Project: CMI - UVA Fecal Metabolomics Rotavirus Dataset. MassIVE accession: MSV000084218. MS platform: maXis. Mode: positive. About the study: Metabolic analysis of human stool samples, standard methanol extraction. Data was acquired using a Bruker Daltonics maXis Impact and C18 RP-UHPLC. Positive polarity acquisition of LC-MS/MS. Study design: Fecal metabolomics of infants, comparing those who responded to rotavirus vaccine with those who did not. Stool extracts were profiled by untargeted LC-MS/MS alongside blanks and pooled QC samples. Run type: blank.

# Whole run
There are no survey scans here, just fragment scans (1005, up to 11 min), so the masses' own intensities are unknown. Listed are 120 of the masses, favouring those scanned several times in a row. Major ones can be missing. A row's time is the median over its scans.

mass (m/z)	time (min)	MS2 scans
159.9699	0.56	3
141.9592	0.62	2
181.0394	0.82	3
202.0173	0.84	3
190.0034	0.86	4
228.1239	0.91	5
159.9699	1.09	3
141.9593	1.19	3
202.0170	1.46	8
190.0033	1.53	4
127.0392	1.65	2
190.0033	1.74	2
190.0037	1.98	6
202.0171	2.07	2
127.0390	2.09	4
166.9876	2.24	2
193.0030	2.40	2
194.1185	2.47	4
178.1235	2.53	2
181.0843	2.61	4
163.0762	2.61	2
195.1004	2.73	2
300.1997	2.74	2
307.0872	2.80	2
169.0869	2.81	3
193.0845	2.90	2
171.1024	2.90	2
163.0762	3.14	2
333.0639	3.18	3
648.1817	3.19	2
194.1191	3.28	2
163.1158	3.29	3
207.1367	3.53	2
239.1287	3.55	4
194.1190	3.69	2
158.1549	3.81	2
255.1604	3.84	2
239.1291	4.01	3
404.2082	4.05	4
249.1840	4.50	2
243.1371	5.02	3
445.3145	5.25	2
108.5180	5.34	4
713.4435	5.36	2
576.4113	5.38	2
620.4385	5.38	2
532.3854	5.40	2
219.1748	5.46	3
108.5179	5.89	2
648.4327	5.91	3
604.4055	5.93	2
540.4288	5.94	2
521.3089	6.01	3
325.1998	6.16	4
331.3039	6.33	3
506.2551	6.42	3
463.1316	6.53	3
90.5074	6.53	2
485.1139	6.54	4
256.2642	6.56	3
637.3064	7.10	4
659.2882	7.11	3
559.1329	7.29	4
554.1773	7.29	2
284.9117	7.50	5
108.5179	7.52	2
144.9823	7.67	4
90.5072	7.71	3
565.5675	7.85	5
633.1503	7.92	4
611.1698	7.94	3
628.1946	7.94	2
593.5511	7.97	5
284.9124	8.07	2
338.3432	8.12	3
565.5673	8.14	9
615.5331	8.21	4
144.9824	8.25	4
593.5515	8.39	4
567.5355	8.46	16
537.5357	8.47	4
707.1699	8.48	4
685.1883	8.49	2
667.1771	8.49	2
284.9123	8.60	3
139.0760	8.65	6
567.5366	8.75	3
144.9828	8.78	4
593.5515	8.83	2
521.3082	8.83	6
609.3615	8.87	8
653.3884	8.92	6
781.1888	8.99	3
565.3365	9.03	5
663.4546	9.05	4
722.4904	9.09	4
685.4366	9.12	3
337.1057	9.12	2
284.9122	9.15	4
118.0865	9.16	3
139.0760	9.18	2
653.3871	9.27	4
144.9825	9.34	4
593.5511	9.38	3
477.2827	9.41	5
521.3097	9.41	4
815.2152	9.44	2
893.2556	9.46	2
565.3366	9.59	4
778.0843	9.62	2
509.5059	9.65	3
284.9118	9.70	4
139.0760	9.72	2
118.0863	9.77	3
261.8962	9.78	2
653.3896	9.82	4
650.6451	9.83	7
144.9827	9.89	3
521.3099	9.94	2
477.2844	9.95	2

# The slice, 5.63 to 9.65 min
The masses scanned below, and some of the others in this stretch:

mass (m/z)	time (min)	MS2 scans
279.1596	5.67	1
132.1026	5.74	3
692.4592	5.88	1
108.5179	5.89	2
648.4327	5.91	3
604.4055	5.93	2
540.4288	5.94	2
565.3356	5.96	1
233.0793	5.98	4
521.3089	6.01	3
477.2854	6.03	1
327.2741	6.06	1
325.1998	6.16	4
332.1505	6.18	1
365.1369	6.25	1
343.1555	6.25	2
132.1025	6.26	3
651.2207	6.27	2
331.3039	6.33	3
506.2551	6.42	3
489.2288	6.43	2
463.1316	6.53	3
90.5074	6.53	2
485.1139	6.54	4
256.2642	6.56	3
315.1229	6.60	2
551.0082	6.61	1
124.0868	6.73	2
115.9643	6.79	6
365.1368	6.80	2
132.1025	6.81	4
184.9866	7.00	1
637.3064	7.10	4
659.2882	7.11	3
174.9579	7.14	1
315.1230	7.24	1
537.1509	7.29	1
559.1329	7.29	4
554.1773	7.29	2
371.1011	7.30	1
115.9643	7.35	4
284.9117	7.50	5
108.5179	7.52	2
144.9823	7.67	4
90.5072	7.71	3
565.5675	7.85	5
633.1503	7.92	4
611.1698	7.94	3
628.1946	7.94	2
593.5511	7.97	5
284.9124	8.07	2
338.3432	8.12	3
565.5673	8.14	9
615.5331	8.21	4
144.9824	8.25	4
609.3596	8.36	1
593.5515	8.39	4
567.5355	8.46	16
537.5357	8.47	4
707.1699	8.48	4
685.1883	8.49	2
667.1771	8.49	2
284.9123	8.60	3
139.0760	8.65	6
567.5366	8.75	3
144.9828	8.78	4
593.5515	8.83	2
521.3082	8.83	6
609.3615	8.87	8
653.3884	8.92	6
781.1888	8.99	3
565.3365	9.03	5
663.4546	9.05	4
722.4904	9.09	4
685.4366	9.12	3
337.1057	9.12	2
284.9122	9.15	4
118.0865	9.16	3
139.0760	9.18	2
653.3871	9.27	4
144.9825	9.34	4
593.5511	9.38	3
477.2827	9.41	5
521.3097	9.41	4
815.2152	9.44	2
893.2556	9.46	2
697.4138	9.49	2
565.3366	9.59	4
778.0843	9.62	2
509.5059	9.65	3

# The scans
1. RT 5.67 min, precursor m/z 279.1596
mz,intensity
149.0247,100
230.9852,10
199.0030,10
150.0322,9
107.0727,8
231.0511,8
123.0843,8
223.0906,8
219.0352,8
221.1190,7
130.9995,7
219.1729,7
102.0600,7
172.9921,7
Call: Assigned ions: 221.1190 C13H17O3+, 149.0247 C8H5O3+. Likely formula C16H22O4 ([M+H]+, ion C16H23O4+). Estimated probability 0.84.
Chance of each structure for C16H22O4 [M+H]+:
  Dibutyl phthalate, CCCCOC(=O)c1ccccc1C(=O)OCCCC, p=16%
  Octyl hydrogen phthalate, CCCCCCCCOC(=O)c1ccccc1C(=O)O, p=3%
  Diisobutyl phthalate, CC(C)COC(=O)c1ccccc1C(=O)OCC(C)C, p=3%
  other, p=78%

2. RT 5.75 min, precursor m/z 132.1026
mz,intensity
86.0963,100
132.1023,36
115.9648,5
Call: [M+H]+ of C6H13NO2; a weak lead is Leucine, CC(C)CC(N)C(=O)O or something close to it. Estimated probability 0.52. Likely class: Carboxylic acids and derivatives.

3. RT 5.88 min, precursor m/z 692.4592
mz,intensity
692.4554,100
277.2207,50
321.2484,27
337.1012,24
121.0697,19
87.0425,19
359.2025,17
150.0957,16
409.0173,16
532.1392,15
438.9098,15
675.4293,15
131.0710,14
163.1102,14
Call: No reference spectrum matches. No confident formula. Low-mass fragments fit 131.0710 C6H11O3+.

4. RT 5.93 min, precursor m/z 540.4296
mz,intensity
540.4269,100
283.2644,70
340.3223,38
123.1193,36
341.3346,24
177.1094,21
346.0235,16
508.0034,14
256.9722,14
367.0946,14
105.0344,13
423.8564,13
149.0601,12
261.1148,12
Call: Best ion formula, uncertain: C31H58NO6+. This scan alone may not settle the call.

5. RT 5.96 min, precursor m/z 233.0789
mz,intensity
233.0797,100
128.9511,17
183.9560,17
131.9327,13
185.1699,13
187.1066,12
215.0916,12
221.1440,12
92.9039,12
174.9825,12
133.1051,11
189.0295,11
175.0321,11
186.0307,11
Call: Best ion formula, uncertain: C11H14NaO4+. This spectrum alone may not be enough to confirm it. Some main peaks are unassigned, so the spectrum may be mixed.

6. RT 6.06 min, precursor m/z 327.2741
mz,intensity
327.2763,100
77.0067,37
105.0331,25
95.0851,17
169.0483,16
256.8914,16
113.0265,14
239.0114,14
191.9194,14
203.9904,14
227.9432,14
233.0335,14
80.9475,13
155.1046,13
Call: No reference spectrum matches. No confident formula. Low-mass fragments fit 95.0851 C7H11+.

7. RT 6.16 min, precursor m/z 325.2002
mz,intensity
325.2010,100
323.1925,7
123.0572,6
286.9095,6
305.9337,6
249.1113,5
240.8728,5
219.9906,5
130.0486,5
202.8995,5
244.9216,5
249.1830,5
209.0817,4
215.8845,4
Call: Best ion formula, uncertain: C16H30NaO5+. This ion alone may not settle the call.

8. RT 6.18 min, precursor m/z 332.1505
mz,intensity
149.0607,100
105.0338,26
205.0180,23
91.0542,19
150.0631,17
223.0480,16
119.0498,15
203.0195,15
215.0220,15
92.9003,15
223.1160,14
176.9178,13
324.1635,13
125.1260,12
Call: Likely formula C18H21NO5 ([M+H]+, ion C18H22NO5+). Estimated probability 0.72.

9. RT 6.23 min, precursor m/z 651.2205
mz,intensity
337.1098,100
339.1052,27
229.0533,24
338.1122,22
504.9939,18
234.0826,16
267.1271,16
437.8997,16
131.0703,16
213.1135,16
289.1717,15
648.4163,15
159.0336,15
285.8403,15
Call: Best ion formula, uncertain: C36H36NaO10+. This scan alone may not settle the call. Some main peaks are unassigned, so the spectrum may be mixed.

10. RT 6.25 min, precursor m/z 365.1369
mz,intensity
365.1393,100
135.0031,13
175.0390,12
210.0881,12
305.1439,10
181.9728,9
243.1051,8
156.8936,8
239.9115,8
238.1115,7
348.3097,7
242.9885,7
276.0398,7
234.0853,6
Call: The ion is C20H22NaO5+. This ion alone may not settle the call.

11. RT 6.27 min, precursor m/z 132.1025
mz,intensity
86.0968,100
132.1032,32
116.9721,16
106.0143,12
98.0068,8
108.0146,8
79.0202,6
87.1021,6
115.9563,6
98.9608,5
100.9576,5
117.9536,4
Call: Likely formula C6H13NO2 ([M+H]+, ion C6H14NO2+). Estimated probability 0.85.
Chance of each structure for C6H13NO2 [M+H]+:
  Leucine, CC(C)CC(N)C(=O)O, p=11%
  Isoleucine, CCC(C)C(N)C(=O)O, p=6%
  other, p=83%

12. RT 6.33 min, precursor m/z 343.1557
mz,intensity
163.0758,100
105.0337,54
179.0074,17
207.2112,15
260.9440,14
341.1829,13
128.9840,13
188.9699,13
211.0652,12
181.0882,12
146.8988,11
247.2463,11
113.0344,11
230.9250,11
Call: Peaks explained: 163.0758 C10H11O2+, 105.0337 C7H5O+. [M+H]+ of C20H22O5; a weak lead is Di(propylene glycol) dibenzoate, CC(COCC(C)OC(=O)c1ccccc1)OC(=O)c1ccccc1 or something close to it. Some main peaks are unassigned, so the spectrum may be mixed.

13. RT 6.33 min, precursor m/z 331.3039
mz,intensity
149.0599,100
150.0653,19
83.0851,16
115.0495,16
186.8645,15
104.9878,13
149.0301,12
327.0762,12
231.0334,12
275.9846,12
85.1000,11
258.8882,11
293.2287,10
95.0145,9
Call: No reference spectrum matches. No confident formula. Low-mass fragments fit 83.0851 C6H11+.

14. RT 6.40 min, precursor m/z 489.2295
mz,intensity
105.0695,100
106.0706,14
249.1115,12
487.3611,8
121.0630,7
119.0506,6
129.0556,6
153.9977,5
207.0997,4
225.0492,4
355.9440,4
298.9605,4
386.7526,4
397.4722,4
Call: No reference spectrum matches. No confident formula. Low-mass fragments fit 129.0556 C6H9O3+, 105.0695 C8H9+.

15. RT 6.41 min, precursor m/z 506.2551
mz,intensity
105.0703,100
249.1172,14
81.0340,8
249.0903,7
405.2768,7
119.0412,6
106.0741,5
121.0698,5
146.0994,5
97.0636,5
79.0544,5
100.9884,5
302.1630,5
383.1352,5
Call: Likely formula C30H32O6 ([M+NH4]+, ion C30H36NO6+). This scan alone may not settle the call. Estimated probability 0.74.
Chance of each structure for C30H32O6 [M+NH4]+:
  Cc1ccc(C2OCC(C3OC(c4ccc(C)cc4)OC4COC(c5ccc(C)cc5)OC43)O2)cc1, p=14%
  other, p=86%

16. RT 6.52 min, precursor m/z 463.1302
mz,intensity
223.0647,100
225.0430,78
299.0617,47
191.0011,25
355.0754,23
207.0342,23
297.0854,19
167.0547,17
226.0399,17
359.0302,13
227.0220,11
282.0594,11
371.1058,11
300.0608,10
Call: Reads as siloxane background ion. Estimated probability 0.80.

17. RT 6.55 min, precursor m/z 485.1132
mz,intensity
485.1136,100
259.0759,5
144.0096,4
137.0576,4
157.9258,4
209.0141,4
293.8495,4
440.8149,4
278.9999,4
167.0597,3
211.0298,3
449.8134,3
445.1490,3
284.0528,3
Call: The ion is C23H21F3N2NaO3S+. This ion alone may not settle the call.

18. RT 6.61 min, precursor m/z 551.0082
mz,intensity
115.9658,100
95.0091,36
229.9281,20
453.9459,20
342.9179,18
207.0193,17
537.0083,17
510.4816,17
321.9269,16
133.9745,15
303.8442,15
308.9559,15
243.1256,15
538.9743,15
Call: Reads as inorganic or metal-containing ion. Estimated probability 0.65.

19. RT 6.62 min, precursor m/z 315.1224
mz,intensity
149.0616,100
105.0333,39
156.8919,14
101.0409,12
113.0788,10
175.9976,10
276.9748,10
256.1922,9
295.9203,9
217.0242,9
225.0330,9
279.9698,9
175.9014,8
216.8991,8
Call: The ion is C18H19O5+. This scan alone may not settle the call. Some main peaks are unassigned, so the spectrum may be mixed.

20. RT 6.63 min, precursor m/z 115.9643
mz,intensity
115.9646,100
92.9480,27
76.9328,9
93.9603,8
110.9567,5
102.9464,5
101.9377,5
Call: Reads as inorganic or metal-containing ion. Estimated probability 0.80.

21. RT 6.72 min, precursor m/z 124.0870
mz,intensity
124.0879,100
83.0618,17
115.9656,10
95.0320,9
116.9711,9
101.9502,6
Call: Best ion formula, uncertain: C6H10N3+.

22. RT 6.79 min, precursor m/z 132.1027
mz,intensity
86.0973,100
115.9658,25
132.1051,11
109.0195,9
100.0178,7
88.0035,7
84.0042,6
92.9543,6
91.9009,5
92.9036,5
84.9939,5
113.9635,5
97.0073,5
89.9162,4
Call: [M+H]+ of C6H13NO2; a weak lead is Leucine, CC(C)CC(N)C(=O)O or something close to it. Estimated probability 0.50. Likely class: Carboxylic acids and derivatives.

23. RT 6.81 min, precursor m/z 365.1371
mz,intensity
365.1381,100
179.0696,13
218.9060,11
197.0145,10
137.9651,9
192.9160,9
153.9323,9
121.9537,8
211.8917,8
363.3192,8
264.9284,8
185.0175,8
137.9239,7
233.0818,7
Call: Best ion formula, uncertain: C20H22NaO5+. This scan alone may not settle the call.

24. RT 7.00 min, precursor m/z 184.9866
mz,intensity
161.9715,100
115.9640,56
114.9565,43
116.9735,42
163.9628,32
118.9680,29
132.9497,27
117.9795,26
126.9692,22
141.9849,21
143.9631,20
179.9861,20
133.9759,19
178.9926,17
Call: Reads as inorganic or metal-containing ion. Estimated probability 0.65.

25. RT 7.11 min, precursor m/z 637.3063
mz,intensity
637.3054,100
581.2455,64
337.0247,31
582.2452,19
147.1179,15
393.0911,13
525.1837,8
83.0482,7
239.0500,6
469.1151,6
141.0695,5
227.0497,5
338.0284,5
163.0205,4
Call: Fragments: 581.2455 C29H43O8P2+, 525.1837 C25H35O8P2+, 337.0247 C11H15O8P2+, 147.1179 C11H15+, 141.0695 C11H9+. Best ion formula, uncertain: C33H51O8P2+. Estimated probability 0.70.
Chance of each structure for C33H50O8P2 [M+H]+:
  CC(C)(C)c1ccc(OP2(=O)OCC3(CO2)COP(=O)(Oc2ccc(C(C)(C)C)cc2C(C)(C)C)OC3)c(C(C)(C)C)c1, p=48%
  other, p=52%

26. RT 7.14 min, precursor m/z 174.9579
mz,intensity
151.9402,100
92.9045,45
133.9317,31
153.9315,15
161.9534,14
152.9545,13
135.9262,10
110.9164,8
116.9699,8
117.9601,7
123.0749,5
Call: Reads as inorganic or metal-containing ion. Estimated probability 0.80.

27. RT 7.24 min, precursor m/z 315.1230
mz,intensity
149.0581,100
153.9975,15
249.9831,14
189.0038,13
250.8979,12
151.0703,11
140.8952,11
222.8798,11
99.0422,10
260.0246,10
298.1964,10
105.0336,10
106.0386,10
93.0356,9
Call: The ion is C18H19O5+. This scan alone may not settle the call. Some main peaks are unassigned, so the spectrum may be mixed.

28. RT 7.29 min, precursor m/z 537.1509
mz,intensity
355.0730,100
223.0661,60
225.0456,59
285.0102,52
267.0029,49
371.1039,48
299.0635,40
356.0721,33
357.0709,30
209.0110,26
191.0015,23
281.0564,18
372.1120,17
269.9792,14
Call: Reads as siloxane background ion. Estimated probability 0.95.

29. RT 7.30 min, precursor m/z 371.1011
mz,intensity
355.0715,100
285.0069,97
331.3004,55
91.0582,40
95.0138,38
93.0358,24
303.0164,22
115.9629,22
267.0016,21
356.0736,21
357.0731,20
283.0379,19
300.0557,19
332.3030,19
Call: Reads as siloxane background ion. This scan alone may not settle the call. Estimated probability 0.92.

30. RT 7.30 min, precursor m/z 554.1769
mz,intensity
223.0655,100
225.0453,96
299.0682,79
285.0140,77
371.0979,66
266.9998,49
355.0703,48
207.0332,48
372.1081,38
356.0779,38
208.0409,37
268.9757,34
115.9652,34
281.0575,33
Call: Reads as siloxane background ion. This scan alone may not settle the call. Estimated probability 0.93.

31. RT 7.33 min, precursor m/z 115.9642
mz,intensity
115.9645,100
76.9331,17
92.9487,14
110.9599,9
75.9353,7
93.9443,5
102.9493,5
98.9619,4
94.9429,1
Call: Reads as inorganic or metal-containing ion. This scan alone may not settle the call. Estimated probability 0.72.

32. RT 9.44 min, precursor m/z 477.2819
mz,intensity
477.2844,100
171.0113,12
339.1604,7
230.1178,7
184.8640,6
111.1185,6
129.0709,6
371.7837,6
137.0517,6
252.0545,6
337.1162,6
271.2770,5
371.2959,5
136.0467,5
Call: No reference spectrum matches. No confident formula. Low-mass fragments fit 129.0709 C10H9+.

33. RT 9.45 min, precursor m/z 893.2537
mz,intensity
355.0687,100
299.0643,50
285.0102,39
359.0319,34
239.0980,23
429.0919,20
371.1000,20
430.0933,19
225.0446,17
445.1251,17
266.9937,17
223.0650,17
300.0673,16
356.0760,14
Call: Reads as siloxane background ion. Estimated probability 0.95.

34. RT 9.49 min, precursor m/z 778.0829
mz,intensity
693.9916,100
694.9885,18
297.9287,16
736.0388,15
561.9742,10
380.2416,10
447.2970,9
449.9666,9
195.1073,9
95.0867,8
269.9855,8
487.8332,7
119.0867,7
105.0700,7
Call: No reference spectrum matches. No confident formula. Low-mass fragments fit 119.0867 C9H11+, 105.0700 C8H9+.

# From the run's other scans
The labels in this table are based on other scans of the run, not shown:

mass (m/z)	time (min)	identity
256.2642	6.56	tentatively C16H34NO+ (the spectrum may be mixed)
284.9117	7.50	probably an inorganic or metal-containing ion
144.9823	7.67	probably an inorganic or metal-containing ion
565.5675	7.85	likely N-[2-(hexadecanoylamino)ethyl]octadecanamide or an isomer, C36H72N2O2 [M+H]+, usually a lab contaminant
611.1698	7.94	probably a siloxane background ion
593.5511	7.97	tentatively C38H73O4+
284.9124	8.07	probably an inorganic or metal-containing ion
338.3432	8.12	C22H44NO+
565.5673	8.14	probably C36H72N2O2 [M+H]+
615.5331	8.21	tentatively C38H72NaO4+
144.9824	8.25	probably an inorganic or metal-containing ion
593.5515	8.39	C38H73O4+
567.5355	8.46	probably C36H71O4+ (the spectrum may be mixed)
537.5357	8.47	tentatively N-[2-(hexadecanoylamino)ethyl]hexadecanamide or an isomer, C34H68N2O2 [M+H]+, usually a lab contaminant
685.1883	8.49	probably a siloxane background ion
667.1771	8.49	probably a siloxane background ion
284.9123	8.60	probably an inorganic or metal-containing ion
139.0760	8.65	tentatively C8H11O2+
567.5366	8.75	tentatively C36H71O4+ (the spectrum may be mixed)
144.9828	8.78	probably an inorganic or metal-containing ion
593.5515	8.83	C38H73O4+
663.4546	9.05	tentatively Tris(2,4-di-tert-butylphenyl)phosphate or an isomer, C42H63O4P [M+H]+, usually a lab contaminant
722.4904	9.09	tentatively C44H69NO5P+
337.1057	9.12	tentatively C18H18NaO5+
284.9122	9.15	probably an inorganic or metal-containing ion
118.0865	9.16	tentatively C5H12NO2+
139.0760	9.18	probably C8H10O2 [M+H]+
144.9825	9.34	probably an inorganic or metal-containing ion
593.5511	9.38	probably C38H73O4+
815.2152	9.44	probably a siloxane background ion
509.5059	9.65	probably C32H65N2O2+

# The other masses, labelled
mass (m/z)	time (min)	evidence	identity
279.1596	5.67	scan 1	probably C16H22O4 [M+H]+
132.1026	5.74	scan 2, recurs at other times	tentatively Leucine or an isomer, C6H13NO2 [M+H]+ (perhaps background, or a peak's tail)
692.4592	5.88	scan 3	unknown
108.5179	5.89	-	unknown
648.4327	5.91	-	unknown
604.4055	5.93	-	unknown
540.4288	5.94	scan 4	tentatively C31H58NO6+
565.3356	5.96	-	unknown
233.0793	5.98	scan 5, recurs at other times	tentatively C11H14NaO4+ (the spectrum may be mixed) (perhaps background, or a peak's tail)
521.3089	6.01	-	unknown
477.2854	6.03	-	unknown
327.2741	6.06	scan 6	unknown
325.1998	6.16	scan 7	tentatively C16H30NaO5+
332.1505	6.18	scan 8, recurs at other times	probably C18H21NO5 [M+H]+ (perhaps background, or a peak's tail)
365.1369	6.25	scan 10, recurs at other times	probably C20H22NaO5+ (perhaps background, or a peak's tail)
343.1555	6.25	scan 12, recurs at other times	tentatively Di(propylene glycol) dibenzoate or an isomer, C20H22O5 [M+H]+ (the spectrum may be mixed), usually a lab contaminant (perhaps background, or a peak's tail)
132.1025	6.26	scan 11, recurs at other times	probably C6H13NO2 [M+H]+ (perhaps background, or a peak's tail)
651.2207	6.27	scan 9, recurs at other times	tentatively C36H36NaO10+ (the spectrum may be mixed) (perhaps background, or a peak's tail)
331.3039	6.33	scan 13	unknown
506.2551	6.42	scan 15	probably C30H32O6 [M+NH4]+
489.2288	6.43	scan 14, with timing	probably [M+H]+ of the molecule that gives 506.2551 (C30H32O6)
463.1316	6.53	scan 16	probably a siloxane background ion
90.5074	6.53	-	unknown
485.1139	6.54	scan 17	probably C23H21F3N2NaO3S+
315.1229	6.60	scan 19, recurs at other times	probably C18H19O5+ (the spectrum may be mixed) (perhaps background, or a peak's tail)
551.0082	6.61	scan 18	probably an inorganic or metal-containing ion
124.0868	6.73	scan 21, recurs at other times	tentatively C6H10N3+ (perhaps background, or a peak's tail)
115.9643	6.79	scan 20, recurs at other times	probably an inorganic or metal-containing ion (perhaps background, or a peak's tail)
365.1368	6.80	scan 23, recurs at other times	tentatively C20H22NaO5+ (perhaps background, or a peak's tail)
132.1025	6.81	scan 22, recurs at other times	tentatively Leucine or an isomer, C6H13NO2 [M+H]+ (perhaps background, or a peak's tail)
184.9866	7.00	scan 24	probably an inorganic or metal-containing ion
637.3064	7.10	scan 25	tentatively C33H51O8P2+
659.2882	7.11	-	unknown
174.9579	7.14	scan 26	probably an inorganic or metal-containing ion
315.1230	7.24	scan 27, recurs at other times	probably C18H19O5+ (the spectrum may be mixed) (perhaps background, or a peak's tail)
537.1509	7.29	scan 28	probably a siloxane background ion
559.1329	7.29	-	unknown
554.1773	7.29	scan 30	probably a siloxane background ion
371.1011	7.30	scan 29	probably a siloxane background ion
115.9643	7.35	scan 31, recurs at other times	probably an inorganic or metal-containing ion (perhaps background, or a peak's tail)
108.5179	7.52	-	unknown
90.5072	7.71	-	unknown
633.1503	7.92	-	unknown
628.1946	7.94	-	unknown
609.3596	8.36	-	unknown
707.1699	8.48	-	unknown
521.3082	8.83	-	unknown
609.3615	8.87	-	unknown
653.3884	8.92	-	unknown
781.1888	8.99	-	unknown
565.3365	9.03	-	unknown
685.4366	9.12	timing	probably [M+Na]+ of the molecule that gives 663.4546 (tentatively Tris(2,4-di-tert-butylphenyl)phosphate or an isomer), usually a lab contaminant
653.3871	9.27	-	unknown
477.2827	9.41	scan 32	unknown
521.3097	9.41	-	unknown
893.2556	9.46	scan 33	probably a siloxane background ion
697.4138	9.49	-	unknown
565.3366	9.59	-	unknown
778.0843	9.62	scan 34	unknown

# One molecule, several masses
- At 6.42 min, 2 masses probably come from one molecule, C30H32O6: 506.2551 [M+NH4]+ and 489.2288 [M+H]+.
- At 9.05 min, 2 masses probably come from one molecule, tentatively Tris(2,4-di-tert-butylphenyl)phosphate or an isomer (C42H63O4P), usually a lab contaminant: 663.4546 [M+H]+ and 685.4366 [M+Na]+.